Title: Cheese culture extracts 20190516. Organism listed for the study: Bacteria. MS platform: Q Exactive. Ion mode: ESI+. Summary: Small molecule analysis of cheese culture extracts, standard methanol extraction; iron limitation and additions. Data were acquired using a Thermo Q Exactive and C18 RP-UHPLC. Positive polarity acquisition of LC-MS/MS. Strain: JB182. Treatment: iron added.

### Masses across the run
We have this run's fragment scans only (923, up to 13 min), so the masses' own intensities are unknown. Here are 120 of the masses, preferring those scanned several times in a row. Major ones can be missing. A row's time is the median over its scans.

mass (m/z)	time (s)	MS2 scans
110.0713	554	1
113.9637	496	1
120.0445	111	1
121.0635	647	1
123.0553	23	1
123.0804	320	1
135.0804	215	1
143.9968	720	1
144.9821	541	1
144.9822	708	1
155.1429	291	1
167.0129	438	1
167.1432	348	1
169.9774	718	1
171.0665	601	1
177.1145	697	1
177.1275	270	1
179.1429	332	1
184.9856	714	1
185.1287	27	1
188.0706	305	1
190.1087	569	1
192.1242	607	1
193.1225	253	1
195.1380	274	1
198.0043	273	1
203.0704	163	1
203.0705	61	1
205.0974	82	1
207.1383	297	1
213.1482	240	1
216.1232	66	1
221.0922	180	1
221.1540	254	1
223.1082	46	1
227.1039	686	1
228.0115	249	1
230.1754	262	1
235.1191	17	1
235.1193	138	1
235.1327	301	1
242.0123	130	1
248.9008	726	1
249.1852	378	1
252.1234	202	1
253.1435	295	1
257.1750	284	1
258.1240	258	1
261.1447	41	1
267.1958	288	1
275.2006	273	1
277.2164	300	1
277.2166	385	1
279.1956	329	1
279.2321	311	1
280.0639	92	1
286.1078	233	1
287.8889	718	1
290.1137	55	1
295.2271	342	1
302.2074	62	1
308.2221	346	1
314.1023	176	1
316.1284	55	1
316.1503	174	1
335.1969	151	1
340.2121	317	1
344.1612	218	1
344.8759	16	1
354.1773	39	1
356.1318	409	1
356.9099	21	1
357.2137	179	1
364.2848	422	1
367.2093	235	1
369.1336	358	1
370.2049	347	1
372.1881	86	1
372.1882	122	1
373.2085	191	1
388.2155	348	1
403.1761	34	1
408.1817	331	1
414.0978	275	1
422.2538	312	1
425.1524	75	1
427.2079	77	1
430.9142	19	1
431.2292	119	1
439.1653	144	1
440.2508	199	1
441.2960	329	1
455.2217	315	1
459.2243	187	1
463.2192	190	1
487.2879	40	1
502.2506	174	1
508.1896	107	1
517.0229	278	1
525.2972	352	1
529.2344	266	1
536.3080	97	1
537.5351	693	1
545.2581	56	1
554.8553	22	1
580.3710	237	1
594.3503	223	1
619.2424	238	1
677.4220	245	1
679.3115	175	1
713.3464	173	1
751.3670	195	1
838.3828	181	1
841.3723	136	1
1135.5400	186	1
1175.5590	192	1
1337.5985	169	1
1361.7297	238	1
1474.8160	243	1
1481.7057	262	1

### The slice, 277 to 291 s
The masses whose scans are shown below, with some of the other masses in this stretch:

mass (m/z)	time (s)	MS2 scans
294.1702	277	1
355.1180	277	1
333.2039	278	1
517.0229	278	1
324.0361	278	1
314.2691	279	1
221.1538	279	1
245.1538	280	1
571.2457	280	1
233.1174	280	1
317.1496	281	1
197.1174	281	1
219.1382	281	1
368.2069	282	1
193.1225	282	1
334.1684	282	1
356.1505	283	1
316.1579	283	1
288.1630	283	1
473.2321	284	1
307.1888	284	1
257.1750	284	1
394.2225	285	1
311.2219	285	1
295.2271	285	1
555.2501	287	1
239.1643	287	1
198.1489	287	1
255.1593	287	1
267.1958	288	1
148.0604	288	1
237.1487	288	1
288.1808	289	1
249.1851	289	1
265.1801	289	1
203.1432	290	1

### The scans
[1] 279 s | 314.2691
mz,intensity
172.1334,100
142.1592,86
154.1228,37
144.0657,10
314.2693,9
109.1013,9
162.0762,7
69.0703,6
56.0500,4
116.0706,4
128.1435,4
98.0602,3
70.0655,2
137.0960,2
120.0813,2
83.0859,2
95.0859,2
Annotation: Composition C18H36NO3+; not identified further.
Peak assignments:
56.0500: C3H6N+
69.0703: C5H9+
109.1013: C8H13+
116.0706: C5H10NO2+ (C13H26O lost)
142.1592: C9H20N+ (C9H16O3 lost)
144.0657: C6H10NO3+ (C12H26 lost)
154.1228: C9H16NO+ (C9H20O2 lost)
172.1334: C9H18NO2+ (C9H18O lost)
314.2693: C18H36NO3+ (precursor)

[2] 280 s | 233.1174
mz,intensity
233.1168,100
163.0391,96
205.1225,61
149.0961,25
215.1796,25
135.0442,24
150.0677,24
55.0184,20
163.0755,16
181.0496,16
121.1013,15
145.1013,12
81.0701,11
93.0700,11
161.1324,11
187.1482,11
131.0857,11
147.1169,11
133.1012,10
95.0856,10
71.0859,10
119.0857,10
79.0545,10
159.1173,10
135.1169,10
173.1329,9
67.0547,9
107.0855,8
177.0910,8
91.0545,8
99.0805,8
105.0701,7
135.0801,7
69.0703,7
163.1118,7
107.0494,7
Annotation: Composition C14H17O3+; not identified further.
Peak assignments:
55.0184: C3H3O+ (C11H14O2 lost)
67.0547: C5H7+ (C9H10O3 lost)
69.0703: C5H9+ (C9H8O3 lost)
71.0859: C5H11+ (C9H6O3 lost)
79.0545: C6H7+ (C8H10O3 lost)
81.0701: C6H9+ (C8H8O3 lost)
91.0545: C7H7+ (C7H10O3 lost)
93.0700: C7H9+ (C7H8O3 lost)
95.0856: C7H11+ (C7H6O3 lost)
99.0805: C6H11O+ (C8H6O2 lost)
105.0701: C8H9+ (C6H8O3 lost)
107.0494: C7H7O+ (C7H10O2 lost)
107.0855: C8H11+ (C6H6O3 lost)
119.0857: C9H11+ (C5H6O3 lost)
121.1013: C9H13+ (C5H4O3 lost)
131.0857: C10H11+ (C4H6O3 lost)
133.1012: C10H13+ (C4H4O3 lost)
135.0442: C8H7O2+ (C6H10O lost)
135.0801: C9H11O+ (C5H6O2 lost)
135.1169: C10H15+ (C4H2O3 lost)
145.1013: C11H13+ (C3H4O3 lost)
147.1169: C11H15+ (C3H2O3 lost)
149.0961: C10H13O+ (C4H4O2 lost)
150.0677: C9H10O2+•
159.1173: C12H15+ (C2H2O3 lost)
161.1324: C12H17+ (C2O3 lost)
163.0391: C9H7O3+ (C5H10 lost)
163.0755: C10H11O2+ (C4H6O lost)
163.1118: C11H15O+ (C3H2O2 lost)
177.0910: C11H13O2+ (C3H4O lost)
205.1225: C13H17O2+ (CO lost)
233.1168: C14H17O3+ (precursor)

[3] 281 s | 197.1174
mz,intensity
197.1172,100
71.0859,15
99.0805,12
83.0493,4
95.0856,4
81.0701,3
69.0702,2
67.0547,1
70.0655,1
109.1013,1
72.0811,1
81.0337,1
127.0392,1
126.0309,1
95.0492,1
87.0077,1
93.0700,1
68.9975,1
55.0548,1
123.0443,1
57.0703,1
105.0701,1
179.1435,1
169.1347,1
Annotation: By mass alone: 127.0392 C6H7O3+, 109.1013 C8H13+, 99.0805 C6H11O+, 95.0856 C7H11+, 95.0492 C6H7O+, 87.0077 C3H3O3+, 83.0493 C5H7O+, 81.0701 C6H9+, 81.0337 C5H5O+, 72.0811 C4H10N+, 71.0859 C5H11+, 69.0702 C5H9+, 67.0547 C5H7+. Formula: undetermined. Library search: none.

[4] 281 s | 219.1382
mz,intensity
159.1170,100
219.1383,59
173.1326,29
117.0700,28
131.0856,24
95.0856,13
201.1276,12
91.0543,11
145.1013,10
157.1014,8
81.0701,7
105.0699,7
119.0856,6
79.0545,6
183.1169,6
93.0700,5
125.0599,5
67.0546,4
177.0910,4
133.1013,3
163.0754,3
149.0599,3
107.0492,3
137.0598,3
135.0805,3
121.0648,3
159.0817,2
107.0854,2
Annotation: Composition C14H19O2+; not identified further.
Peak assignments:
79.0545: C6H7+ (C8H12O2 lost)
81.0701: C6H9+ (C8H10O2 lost)
91.0543: C7H7+ (C7H12O2 lost)
93.0700: C7H9+ (C7H10O2 lost)
95.0856: C7H11+ (C7H8O2 lost)
105.0699: C8H9+ (C6H10O2 lost)
117.0700: C9H9+ (C5H10O2 lost)
119.0856: C9H11+ (C5H8O2 lost)
125.0599: C7H9O2+ (C7H10 lost)
131.0856: C10H11+ (C4H8O2 lost)
145.1013: C11H13+ (C3H6O2 lost)
157.1014: C12H13+ (C2H6O2 lost)
159.1170: C12H15+ (C2H4O2 lost)
173.1326: C13H17+ (CH2O2 lost)
183.1169: C14H15+ (2 H2O lost)
201.1276: C14H17O+ (H2O lost)
219.1383: C14H19O2+ (precursor)

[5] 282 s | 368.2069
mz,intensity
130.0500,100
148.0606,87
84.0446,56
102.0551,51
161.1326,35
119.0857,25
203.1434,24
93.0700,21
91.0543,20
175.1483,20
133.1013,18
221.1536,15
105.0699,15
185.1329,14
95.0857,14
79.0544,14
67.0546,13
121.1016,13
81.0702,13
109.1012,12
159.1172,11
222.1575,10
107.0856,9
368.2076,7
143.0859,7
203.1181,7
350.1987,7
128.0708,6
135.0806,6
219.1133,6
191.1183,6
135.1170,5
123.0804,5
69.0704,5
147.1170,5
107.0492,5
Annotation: Ion C19H30NO6+, likely [M+H]+ of C19H29NO6; structure open. Likely class: Carboxylic acids and derivatives.
Peak assignments:
67.0546: C5H7+
69.0704: C5H9+
79.0544: C6H7+
81.0702: C6H9+
84.0446: C4H6NO+
91.0543: C7H7+
93.0700: C7H9+
95.0857: C7H11+
102.0551: C4H8NO2+
105.0699: C8H9+
107.0492: C7H7O+
107.0856: C8H11+
109.1012: C8H13+
119.0857: C9H11+
121.1016: C9H13+
123.0804: C8H11O+
128.0708: C6H10NO2+
130.0500: C5H8NO3+
133.1013: C10H13+
135.0806: C9H11O+
135.1170: C10H15+
143.0859: C11H11+
147.1170: C11H15+
148.0606: C5H10NO4+
159.1172: C12H15+
161.1326: C12H17+
175.1483: C13H19+ (C6H11NO6 lost)
185.1329: C14H17+ (C5H13NO6 lost)
203.1434: C14H19O+ (C5H11NO5 lost)
221.1536: C14H21O2+ (C5H9NO4 lost)
368.2076: C19H30NO6+ (precursor)

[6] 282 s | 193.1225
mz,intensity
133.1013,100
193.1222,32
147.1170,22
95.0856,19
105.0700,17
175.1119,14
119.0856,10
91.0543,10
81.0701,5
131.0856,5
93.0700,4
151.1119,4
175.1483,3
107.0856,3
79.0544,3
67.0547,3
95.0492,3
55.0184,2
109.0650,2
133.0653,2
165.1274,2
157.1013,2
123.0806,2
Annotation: Composition C12H17O2+; not identified further.
Peak assignments:
81.0701: C6H9+ (C6H8O2 lost)
91.0543: C7H7+ (C5H10O2 lost)
93.0700: C7H9+ (C5H8O2 lost)
95.0856: C7H11+ (C5H6O2 lost)
105.0700: C8H9+ (C4H8O2 lost)
119.0856: C9H11+ (C3H6O2 lost)
131.0856: C10H11+ (C2H6O2 lost)
133.1013: C10H13+ (C2H4O2 lost)
147.1170: C11H15+ (CH2O2 lost)
175.1119: C12H15O+ (H2O lost)
193.1222: C12H17O2+ (precursor)

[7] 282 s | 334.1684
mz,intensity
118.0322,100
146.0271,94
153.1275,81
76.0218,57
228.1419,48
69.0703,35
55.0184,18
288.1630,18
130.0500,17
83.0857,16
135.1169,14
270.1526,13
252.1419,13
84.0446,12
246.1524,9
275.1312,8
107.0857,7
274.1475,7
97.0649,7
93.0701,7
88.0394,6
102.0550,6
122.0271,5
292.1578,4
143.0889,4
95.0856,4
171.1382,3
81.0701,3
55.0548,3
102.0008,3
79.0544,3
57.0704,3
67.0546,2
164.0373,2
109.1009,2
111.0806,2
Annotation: Ion C15H28NO5S+, likely [M+H]+ of C15H27NO5S; structure open. Likely class: Carboxylic acids and derivatives.
Possible structures for C15H27NO5S [M+H]+ (probability):
CCCCCCCC(CC(=O)O)SCC(NC(C)=O)C(=O)O (in silico) (0.11)
CCCCCCCC(O)CC(=O)SCC(NC(C)=O)C(=O)O (in silico) (0.04)
not listed (0.85)
Peak assignments:
55.0184: C3H3O+
69.0703: C5H9+
76.0218: C2H6NS+
83.0857: C6H11+
84.0446: C4H6NO+
88.0394: C3H6NO2+
93.0701: C7H9+
97.0649: C6H9O+
102.0550: C4H8NO2+
107.0857: C8H11+
118.0322: C4H8NOS+
122.0271: C3H8NO2S+
130.0500: C5H8NO3+
135.1169: C10H15+ (C5H13NO5S lost)
146.0271: C5H8NO2S+ (C10H20O3 lost)
153.1275: C10H17O+ (C5H11NO4S lost)
228.1419: C12H22NOS+ (C3H6O4 lost)
246.1524: C12H24NO2S+ (C3H4O3 lost)
252.1419: C14H22NOS+
270.1526: C14H24NO2S+ (CH2O2 + H2O lost)
274.1475: C13H24NO3S+ (C2H4O2 lost)
275.1312: C13H23O4S+ (C2H5NO lost)
288.1630: C14H26NO3S+ (CH2O2 lost)
292.1578: C13H26NO4S+ (C2H2O lost)

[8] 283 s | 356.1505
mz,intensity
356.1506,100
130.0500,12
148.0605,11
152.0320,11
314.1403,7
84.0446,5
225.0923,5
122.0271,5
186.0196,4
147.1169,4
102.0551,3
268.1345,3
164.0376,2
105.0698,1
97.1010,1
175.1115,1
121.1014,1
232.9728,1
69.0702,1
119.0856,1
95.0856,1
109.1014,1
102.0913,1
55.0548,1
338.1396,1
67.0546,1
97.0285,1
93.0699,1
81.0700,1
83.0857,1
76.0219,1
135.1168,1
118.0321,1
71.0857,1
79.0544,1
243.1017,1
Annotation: Comes out with scan 7, and the two masses fit one molecule, C15H27NO5S, as [M+H]+ there and [M+Na]+ here. The ion is then C15H27NNaO5S+.
Peak assignments:
55.0548: C4H7+
67.0546: C5H7+
69.0702: C5H9+
71.0857: C5H11+
76.0219: C2H6NS+
79.0544: C6H7+
81.0700: C6H9+
83.0857: C6H11+
84.0446: C4H6NO+
93.0699: C7H9+
95.0856: C7H11+
97.0285: C5H5O2+
97.1010: C7H13+
102.0551: C4H8NO2+
102.0913: C5H12NO+
105.0698: C8H9+
109.1014: C8H13+
118.0321: C4H8NOS+
119.0856: C9H11+
121.1014: C9H13+
122.0271: C3H8NO2S+
130.0500: C5H8NO3+
135.1168: C10H15+
147.1169: C11H15+
148.0605: C5H10NO4+
152.0320: C5H7NNaO3+
164.0376: C5H10NO3S+ (C10H17NaO2 lost)
175.1115: C12H15O+
225.0923: C10H18NaO2S+ (C5H9NO3 lost)
268.1345: C12H23NNaO2S+ (C3H4O3 lost)
314.1403: C13H25NNaO4S+ (C2H2O lost)
338.1396: C15H25NNaO4S+ (H2O lost)
356.1506: C15H27NNaO5S+ (precursor)

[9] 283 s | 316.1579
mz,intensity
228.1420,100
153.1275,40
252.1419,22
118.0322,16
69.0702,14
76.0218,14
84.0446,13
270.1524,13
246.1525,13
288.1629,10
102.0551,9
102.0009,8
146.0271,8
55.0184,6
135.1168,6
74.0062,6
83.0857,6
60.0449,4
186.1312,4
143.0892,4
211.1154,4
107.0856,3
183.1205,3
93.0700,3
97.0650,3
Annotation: Comes out with scan 7, and together they fit one molecule, C15H27NO5S, as [M+H]+ there and [M+H-H2O]+ here. So this ion is probably C15H26NO4S+.
Peak assignments:
55.0184: C3H3O+
60.0449: C2H6NO+
69.0702: C5H9+
74.0062: C2H4NS+
76.0218: C2H6NS+
83.0857: C6H11+
84.0446: C4H6NO+
102.0009: C3H4NOS+
102.0551: C4H8NO2+
118.0322: C4H8NOS+ (C11H18O3 lost)
135.1168: C10H15+ (C5H11NO4S lost)
143.0892: C8H15S+ (C7H11NO4 lost)
146.0271: C5H8NO2S+ (C10H18O2 lost)
153.1275: C10H17O+ (C5H9NO3S lost)
186.1312: C10H20NS+ (C5H6O4 lost)
228.1420: C12H22NOS+ (C3H4O3 lost)
246.1525: C12H24NO2S+ (C3H2O2 lost)
252.1419: C14H22NOS+ (CH2O2 + H2O lost)
270.1524: C14H24NO2S+ (CH2O2 lost)
288.1629: C14H26NO3S+ (CO lost)

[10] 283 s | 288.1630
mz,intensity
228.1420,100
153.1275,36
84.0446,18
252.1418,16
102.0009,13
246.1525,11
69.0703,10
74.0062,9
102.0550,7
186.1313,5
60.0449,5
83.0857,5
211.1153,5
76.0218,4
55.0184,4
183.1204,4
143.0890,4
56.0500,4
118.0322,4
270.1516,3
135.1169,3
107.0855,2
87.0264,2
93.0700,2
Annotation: Composition C14H26NO3S+; not identified further.
Peak assignments:
60.0449: C2H6NO+
69.0703: C5H9+
74.0062: C2H4NS+
83.0857: C6H11+
84.0446: C4H6NO+
102.0009: C3H4NOS+ (C11H22O2 lost)
102.0550: C4H8NO2+ (C10H18OS lost)
153.1275: C10H17O+ (C4H9NO2S lost)
186.1313: C10H20NS+ (C4H6O3 lost)
211.1153: C12H19OS+ (C2H7NO2 lost)
228.1420: C12H22NOS+ (C2H4O2 lost)
246.1525: C12H24NO2S+ (C2H2O lost)
252.1418: C14H22NOS+ (2 H2O lost)

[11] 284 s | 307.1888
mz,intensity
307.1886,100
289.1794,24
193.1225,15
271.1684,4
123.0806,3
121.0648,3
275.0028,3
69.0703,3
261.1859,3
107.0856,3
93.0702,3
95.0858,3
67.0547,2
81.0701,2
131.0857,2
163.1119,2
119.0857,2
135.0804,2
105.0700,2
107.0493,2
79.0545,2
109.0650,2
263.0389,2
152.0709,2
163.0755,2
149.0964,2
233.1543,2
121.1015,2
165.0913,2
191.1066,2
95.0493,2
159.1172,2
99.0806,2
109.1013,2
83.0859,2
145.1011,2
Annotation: Precursor loses H2O to 289.1794, 2 H2O to 271.1684. By mass alone: 165.0913 C10H13O2+, 163.1119 C11H15O+, 149.0964 C10H13O+, 145.1011 C11H13+, 135.0804 C9H11O+, 131.0857 C10H11+, 123.0806 C8H11O+, 121.1015 C9H13+, 121.0648 C8H9O+, 119.0857 C9H11+, 109.1013 C8H13+, 109.0650 C7H9O+, 107.0856 C8H11+, 107.0493 C7H7O+, 105.0700 C8H9+, 99.0806 C6H11O+, 95.0858 C7H11+, 95.0493 C6H7O+, 93.0702 C7H9+, 83.0859 C6H11+, 81.0701 C6H9+, 79.0545 C6H7+, 69.0703 C5H9+, 67.0547 C5H7+. Formula: undetermined. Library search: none.

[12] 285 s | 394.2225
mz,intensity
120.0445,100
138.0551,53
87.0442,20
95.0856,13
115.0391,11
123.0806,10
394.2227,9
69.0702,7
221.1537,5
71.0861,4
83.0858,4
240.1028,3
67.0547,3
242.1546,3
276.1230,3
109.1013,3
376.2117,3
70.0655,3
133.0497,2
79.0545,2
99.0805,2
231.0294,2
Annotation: Ion C21H32NO6+, likely [M+H]+ of C21H31NO6; structure open.
Peak assignments:
69.0702: C5H9+
71.0861: C5H11+
87.0442: C4H7O2+
95.0856: C7H11+
115.0391: C5H7O3+
120.0445: C7H6NO+
123.0806: C8H11O+
138.0551: C7H8NO2+
221.1537: C14H21O2+ (C7H11NO4 lost)
394.2227: C21H32NO6+ (precursor)

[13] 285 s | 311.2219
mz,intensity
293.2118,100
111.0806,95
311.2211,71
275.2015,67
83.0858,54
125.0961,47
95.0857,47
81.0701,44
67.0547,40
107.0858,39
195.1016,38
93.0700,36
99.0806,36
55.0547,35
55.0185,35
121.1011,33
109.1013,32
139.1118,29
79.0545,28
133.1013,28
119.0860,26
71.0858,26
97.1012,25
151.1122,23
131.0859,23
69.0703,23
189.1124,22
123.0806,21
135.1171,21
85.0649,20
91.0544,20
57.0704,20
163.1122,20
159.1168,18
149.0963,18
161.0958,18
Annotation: Composition C18H31O4+; not identified further. Likely class: Fatty Acyls.
Peak assignments:
55.0185: C3H3O+
55.0547: C4H7+
57.0704: C4H9+
67.0547: C5H7+
69.0703: C5H9+
71.0858: C5H11+
79.0545: C6H7+
81.0701: C6H9+
83.0858: C6H11+
85.0649: C5H9O+
91.0544: C7H7+
93.0700: C7H9+
95.0857: C7H11+
97.1012: C7H13+
99.0806: C6H11O+
107.0858: C8H11+
109.1013: C8H13+
111.0806: C7H11O+
119.0860: C9H11+ (C9H20O4 lost)
121.1011: C9H13+ (C9H18O4 lost)
123.0806: C8H11O+ (C10H20O3 lost)
125.0961: C8H13O+ (C10H18O3 lost)
131.0859: C10H11+
133.1013: C10H13+ (C8H18O4 lost)
135.1171: C10H15+ (C8H16O4 lost)
139.1118: C9H15O+ (C9H16O3 lost)
149.0963: C10H13O+ (C8H18O3 lost)
151.1122: C10H15O+ (C8H16O3 lost)
159.1168: C12H15+
161.0958: C11H13O+
163.1122: C11H15O+ (C7H16O3 lost)
189.1124: C9H17O4+ (C9H14 lost)
195.1016: C11H15O3+ (C7H16O lost)
275.2015: C18H27O2+ (2 H2O lost)
293.2118: C18H29O3+ (H2O lost)
311.2211: C18H31O4+ (precursor)

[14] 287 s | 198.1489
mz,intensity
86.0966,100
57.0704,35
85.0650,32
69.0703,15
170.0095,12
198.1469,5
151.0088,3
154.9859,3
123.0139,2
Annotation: Composition C11H20NO2+; not identified further. Likely class: Carboxylic acids and derivatives.
Peak assignments:
57.0704: C4H9+ (C7H11NO2 lost)
69.0703: C5H9+ (C6H11NO2 lost)
85.0650: C5H9O+ (C6H11NO lost)
86.0966: C5H12N+ (C6H8O2 lost)
198.1469: C11H20NO2+ (precursor)

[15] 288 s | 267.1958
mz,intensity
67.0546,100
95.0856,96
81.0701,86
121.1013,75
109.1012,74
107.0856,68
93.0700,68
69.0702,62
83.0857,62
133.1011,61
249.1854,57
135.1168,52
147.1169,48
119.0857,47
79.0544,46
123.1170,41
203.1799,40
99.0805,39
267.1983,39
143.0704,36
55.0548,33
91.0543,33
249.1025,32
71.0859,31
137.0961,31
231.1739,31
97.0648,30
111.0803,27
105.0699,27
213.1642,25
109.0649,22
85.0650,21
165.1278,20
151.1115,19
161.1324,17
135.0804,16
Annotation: Composition C16H27O3+; not identified further.
Peak assignments:
55.0548: C4H7+
67.0546: C5H7+
69.0702: C5H9+ (C11H18O3 lost)
71.0859: C5H11+ (C11H16O3 lost)
79.0544: C6H7+ (C10H20O3 lost)
81.0701: C6H9+ (C10H18O3 lost)
83.0857: C6H11+ (C10H16O3 lost)
85.0650: C5H9O+ (C11H18O2 lost)
91.0543: C7H7+ (C9H20O3 lost)
93.0700: C7H9+ (C9H18O3 lost)
95.0856: C7H11+ (C9H16O3 lost)
97.0648: C6H9O+ (C10H18O2 lost)
99.0805: C6H11O+ (C10H16O2 lost)
105.0699: C8H9+ (C8H18O3 lost)
107.0856: C8H11+ (C8H16O3 lost)
109.0649: C7H9O+ (C9H18O2 lost)
109.1012: C8H13+ (C8H14O3 lost)
111.0803: C7H11O+ (C9H16O2 lost)
119.0857: C9H11+ (C7H16O3 lost)
121.1013: C9H13+ (C7H14O3 lost)
123.1170: C9H15+ (C7H12O3 lost)
133.1011: C10H13+ (C6H14O3 lost)
135.0804: C9H11O+ (C7H16O2 lost)
135.1168: C10H15+ (C6H12O3 lost)
137.0961: C9H13O+ (C7H14O2 lost)
143.0704: C7H11O3+ (C9H16 lost)
147.1169: C11H15+ (C5H12O3 lost)
151.1115: C10H15O+ (C6H12O2 lost)
161.1324: C12H17+ (C4H10O3 lost)
165.1278: C11H17O+ (C5H10O2 lost)
203.1799: C15H23+ (CH2O2 + H2O lost)
213.1642: C16H21+ (3 H2O lost)
231.1739: C16H23O+ (2 H2O lost)
249.1854: C16H25O2+ (H2O lost)
267.1983: C16H27O3+ (precursor)

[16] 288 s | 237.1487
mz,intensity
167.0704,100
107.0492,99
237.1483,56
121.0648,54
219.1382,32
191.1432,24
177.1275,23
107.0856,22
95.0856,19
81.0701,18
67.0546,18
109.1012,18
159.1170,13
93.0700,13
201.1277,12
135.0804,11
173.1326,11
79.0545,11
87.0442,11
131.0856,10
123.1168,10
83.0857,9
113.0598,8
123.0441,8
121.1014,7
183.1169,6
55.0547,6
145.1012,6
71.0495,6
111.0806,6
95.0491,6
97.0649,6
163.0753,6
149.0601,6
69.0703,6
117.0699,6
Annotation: Ion C14H21O3+, likely [M+H]+ of C14H20O3; structure open.
Peak assignments:
55.0547: C4H7+ (C10H14O3 lost)
67.0546: C5H7+ (C9H14O3 lost)
69.0703: C5H9+ (C9H12O3 lost)
71.0495: C4H7O+ (C10H14O2 lost)
79.0545: C6H7+ (C8H14O3 lost)
81.0701: C6H9+ (C8H12O3 lost)
83.0857: C6H11+ (C8H10O3 lost)
87.0442: C4H7O2+ (C10H14O lost)
93.0700: C7H9+ (C7H12O3 lost)
95.0491: C6H7O+ (C8H14O2 lost)
95.0856: C7H11+ (C7H10O3 lost)
97.0649: C6H9O+ (C8H12O2 lost)
107.0492: C7H7O+ (C7H14O2 lost)
107.0856: C8H11+ (C6H10O3 lost)
109.1012: C8H13+ (C6H8O3 lost)
111.0806: C7H11O+ (C7H10O2 lost)
113.0598: C6H9O2+ (C8H12O lost)
117.0699: C9H9+ (C5H12O3 lost)
121.0648: C8H9O+ (C6H12O2 lost)
121.1014: C9H13+ (C5H8O3 lost)
123.0441: C7H7O2+ (C7H14O lost)
123.1168: C9H15+ (C5H6O3 lost)
131.0856: C10H11+ (C4H10O3 lost)
135.0804: C9H11O+ (C5H10O2 lost)
145.1012: C11H13+ (C3H8O3 lost)
149.0601: C9H9O2+ (C5H12O lost)
159.1170: C12H15+ (C2H6O3 lost)
163.0753: C10H11O2+ (C4H10O lost)
167.0704: C9H11O3+ (C5H10 lost)
173.1326: C13H17+ (CH2O2 + H2O lost)
177.1275: C12H17O+ (C2H4O2 lost)
183.1169: C14H15+ (3 H2O lost)
191.1432: C13H19O+ (CH2O2 lost)
201.1277: C14H17O+ (2 H2O lost)
219.1382: C14H19O2+ (H2O lost)
237.1483: C14H21O3+ (precursor)

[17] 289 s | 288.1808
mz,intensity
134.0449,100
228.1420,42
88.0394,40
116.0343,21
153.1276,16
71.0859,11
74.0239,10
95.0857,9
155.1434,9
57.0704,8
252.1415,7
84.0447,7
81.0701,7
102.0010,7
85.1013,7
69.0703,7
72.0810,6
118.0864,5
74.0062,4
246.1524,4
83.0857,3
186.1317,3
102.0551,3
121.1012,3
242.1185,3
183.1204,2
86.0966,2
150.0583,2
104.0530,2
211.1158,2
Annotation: Ion C14H26NO5+, likely [M+H]+ of C14H25NO5; structure open. Likely class: Carboxylic acids and derivatives.
Peak assignments:
57.0704: C4H9+
69.0703: C5H9+
71.0859: C5H11+
72.0810: C4H10N+
74.0239: C2H4NO2+
81.0701: C6H9+
84.0447: C4H6NO+
85.1013: C6H13+
88.0394: C3H6NO2+
95.0857: C7H11+ (C7H15NO5 lost)
116.0343: C4H6NO3+ (C10H20O2 lost)
118.0864: C5H12NO2+ (C9H14O3 lost)
134.0449: C4H8NO4+ (C10H18O lost)
153.1276: C10H17O+ (C4H9NO4 lost)
155.1434: C10H19O+ (C4H7NO4 lost)

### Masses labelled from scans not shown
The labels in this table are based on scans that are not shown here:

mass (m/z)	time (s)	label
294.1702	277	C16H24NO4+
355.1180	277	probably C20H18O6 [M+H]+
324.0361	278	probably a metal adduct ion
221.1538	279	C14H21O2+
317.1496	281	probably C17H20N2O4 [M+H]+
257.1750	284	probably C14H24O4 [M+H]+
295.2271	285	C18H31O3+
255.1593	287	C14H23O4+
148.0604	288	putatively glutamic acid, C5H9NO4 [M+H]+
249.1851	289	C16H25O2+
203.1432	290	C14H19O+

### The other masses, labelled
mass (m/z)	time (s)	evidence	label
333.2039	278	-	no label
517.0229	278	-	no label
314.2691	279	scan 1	C18H36NO3+
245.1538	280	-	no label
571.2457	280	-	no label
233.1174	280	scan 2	C14H17O3+
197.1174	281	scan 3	no label
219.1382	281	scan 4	C14H19O2+
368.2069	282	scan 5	probably C19H29NO6 [M+H]+
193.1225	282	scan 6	C12H17O2+
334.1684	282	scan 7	probably C15H27NO5S [M+H]+
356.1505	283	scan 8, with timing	probably [M+Na]+ of the molecule that gives 334.1684 (C15H27NO5S)
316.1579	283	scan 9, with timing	probably [M+H-H2O]+ of the molecule that gives 334.1684 (C15H27NO5S)
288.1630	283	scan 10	C14H26NO3S+
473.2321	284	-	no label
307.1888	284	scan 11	no label
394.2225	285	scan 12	probably C21H31NO6 [M+H]+
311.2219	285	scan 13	C18H31O4+
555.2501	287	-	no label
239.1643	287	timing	probably [M+H-H2O]+ of the molecule that gives 257.1750 (C14H24O4)
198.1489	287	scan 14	C11H20NO2+
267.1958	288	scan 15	C16H27O3+
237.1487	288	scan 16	probably C14H20O3 [M+H]+
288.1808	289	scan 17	probably C14H25NO5 [M+H]+
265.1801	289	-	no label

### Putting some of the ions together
- At 282 s, 3 masses probably come from one molecule, C15H27NO5S: 334.1684 [M+H]+, 356.1505 [M+Na]+ and 316.1579 [M+H-H2O]+.
- At 284 s, 2 masses probably come from one molecule, C14H24O4: 257.1750 [M+H]+ and 239.1643 [M+H-H2O]+.